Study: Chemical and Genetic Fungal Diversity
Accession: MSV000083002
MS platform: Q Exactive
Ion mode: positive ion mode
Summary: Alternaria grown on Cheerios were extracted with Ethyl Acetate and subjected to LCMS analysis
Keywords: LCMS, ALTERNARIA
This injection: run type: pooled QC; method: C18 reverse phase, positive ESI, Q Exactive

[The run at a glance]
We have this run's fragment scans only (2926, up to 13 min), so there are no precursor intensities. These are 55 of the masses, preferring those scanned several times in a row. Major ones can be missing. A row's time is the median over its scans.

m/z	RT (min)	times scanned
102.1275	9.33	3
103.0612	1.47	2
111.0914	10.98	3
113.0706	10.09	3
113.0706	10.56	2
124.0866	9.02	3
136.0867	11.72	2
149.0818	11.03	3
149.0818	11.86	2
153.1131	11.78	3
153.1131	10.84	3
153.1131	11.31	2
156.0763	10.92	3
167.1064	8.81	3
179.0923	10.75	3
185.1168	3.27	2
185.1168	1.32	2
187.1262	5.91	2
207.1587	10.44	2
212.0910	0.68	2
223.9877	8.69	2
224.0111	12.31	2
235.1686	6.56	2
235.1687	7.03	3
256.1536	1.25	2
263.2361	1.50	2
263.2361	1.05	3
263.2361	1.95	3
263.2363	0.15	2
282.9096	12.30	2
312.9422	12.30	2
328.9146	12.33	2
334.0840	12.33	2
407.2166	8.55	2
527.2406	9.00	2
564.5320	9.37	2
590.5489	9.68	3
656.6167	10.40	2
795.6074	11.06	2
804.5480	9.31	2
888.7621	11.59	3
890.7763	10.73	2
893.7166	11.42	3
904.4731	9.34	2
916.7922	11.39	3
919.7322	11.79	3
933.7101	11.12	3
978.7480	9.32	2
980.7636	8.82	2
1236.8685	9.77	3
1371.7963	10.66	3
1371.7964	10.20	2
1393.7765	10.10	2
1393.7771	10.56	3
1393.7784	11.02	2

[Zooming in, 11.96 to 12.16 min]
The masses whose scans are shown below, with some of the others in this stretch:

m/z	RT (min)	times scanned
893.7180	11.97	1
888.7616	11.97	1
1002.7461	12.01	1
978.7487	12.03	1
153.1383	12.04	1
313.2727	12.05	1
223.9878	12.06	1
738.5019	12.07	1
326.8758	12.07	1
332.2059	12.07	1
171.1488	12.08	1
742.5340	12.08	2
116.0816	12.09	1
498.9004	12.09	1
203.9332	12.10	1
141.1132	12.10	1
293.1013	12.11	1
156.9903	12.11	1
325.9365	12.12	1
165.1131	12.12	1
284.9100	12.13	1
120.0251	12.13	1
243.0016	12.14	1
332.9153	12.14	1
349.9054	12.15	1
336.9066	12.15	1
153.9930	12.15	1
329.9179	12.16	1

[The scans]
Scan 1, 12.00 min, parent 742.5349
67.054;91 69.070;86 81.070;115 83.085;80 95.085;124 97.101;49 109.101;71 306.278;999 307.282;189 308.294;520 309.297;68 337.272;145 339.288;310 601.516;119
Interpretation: [M+H]+ of C41H76NO8P; a weak lead is LNAPE 18:1/N-18:2, CCCCCC=CCC=CCCCCCCCC(=O)NCCOP(=O)(O)OCC(O)COC(=O)CCCCCCCC=CCCCCCCCC or something close to it.
Assigned peaks:
601.516 C39H69O4+
339.288 C21H39O3+
337.272 C21H37O3+
308.294 C20H38NO+
306.278 C20H36NO+
109.101 C8H13+
97.101 C7H13+
95.085 C7H11+
83.085 C6H11+
81.070 C6H9+
69.070 C5H9+
67.054 C5H7+

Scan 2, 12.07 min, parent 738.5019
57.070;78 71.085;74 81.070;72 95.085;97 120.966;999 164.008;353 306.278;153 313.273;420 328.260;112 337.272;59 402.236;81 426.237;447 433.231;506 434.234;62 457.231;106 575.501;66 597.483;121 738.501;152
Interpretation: Tentative composition C39H74NNaO8P+. Likely class: Glycerophospholipids.
Assigned peaks:
738.501 precursor
597.483 C37H66NaO4+
457.231 C21H39NaO7P+
433.231 C19H39NaO7P+
426.237 C20H38NNaO5P+
402.236 C18H38NNaO5P+
337.272 C21H37O3+
328.260 C20H35NNaO+
313.273 C19H37O3+
306.278 C20H36NO+
164.008 C2H8NNaO4P+
95.085 C7H11+
81.070 C6H9+
71.085 C5H11+
57.070 C4H9+

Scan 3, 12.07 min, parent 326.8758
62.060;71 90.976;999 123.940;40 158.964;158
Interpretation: Probably not a sample metabolite as such: salt cluster ion, C2H6O6Cl2Na4K+.

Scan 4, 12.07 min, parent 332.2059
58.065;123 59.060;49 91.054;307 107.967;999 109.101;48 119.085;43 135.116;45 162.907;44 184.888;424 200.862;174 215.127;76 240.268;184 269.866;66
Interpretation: Tentative composition C16H30NO6+. A better scan would help confirm this.

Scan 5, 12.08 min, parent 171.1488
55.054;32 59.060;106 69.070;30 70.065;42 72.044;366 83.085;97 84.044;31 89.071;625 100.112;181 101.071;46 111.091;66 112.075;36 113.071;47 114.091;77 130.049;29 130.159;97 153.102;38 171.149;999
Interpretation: C9H19N2O+; most likely C9H18N2O as [M+H]+. No structure assigned.
Assigned peaks:
171.149 precursor
114.091 C6H12NO+ (loss of C3H7N)
113.071 C5H9N2O+ (loss of C4H10)
112.075 C6H10NO+ (loss of C3H9N)
111.091 C6H11N2+ (loss of C3H8O)
101.071 C4H9N2O+ (loss of C5H10)
100.112 C6H14N+ (loss of C3H5NO)
89.071 C3H9N2O+ (loss of C6H10)
84.044 C4H6NO+ (loss of C5H13N)
83.085 C6H11+ (loss of C3H8N2O)
72.044 C3H6NO+ (loss of C6H13N)
70.065 C4H8N+
69.070 C5H9+
59.060 C2H7N2+
55.054 C4H7+

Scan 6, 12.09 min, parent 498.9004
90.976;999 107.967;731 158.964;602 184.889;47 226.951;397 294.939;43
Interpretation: Reads as salt cluster ion.

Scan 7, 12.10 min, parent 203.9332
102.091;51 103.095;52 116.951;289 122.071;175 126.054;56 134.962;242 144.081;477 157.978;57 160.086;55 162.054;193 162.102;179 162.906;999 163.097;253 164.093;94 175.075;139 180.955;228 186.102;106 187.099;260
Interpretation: No confident match or formula.

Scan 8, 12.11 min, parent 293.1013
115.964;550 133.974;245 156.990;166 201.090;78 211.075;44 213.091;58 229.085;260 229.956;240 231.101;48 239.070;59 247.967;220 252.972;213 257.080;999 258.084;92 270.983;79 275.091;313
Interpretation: Likely Altenuene, COc1cc(O)c2c(c1)C1=CC(O)C(O)CC1(C)OC2=O or a close isomer (C15H16O6, [M+H]+).

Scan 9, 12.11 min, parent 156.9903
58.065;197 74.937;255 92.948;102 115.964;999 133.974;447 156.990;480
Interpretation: Reads as inorganic or metal-containing ion.

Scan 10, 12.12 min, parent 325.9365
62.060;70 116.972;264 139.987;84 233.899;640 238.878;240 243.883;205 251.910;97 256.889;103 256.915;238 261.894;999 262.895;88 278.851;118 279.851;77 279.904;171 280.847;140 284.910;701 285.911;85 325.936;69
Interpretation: Reads as inorganic or metal-containing ion.

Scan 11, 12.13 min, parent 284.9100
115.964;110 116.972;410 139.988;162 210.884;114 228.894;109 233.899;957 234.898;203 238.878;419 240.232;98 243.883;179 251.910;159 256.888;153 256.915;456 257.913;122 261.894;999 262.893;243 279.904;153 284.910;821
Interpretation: Reads as inorganic or metal-containing ion.

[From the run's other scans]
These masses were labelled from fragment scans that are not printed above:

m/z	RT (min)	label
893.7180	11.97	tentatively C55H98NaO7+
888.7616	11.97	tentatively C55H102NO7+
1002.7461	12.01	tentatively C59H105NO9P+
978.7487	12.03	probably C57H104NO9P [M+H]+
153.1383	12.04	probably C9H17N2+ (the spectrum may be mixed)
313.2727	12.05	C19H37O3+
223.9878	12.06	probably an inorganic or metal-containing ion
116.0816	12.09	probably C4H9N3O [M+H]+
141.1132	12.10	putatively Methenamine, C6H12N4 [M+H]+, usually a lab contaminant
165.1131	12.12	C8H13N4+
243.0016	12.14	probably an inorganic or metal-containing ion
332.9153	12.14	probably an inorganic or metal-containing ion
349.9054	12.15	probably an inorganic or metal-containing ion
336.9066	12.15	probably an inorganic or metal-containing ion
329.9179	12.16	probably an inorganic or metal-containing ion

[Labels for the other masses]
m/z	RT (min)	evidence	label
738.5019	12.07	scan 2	tentatively C39H74NNaO8P+
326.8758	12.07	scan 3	probably a salt cluster ion
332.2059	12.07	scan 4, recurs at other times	tentatively C16H30NO6+ (perhaps background, or a peak's tail)
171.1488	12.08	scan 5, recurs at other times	probably C9H18N2O [M+H]+ (perhaps background, or a peak's tail)
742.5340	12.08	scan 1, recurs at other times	tentatively LNAPE 18:1/N-18:2 or an isomer, C41H76NO8P [M+H]+ (perhaps background, or a peak's tail)
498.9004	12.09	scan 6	probably a salt cluster ion
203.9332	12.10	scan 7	no label
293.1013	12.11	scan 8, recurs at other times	likely Altenuene or an isomer, C15H16O6 [M+H]+ (perhaps background, or a peak's tail)
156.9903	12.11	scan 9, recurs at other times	probably an inorganic or metal-containing ion (perhaps background, or a peak's tail)
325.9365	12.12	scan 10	probably an inorganic or metal-containing ion
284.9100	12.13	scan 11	probably an inorganic or metal-containing ion
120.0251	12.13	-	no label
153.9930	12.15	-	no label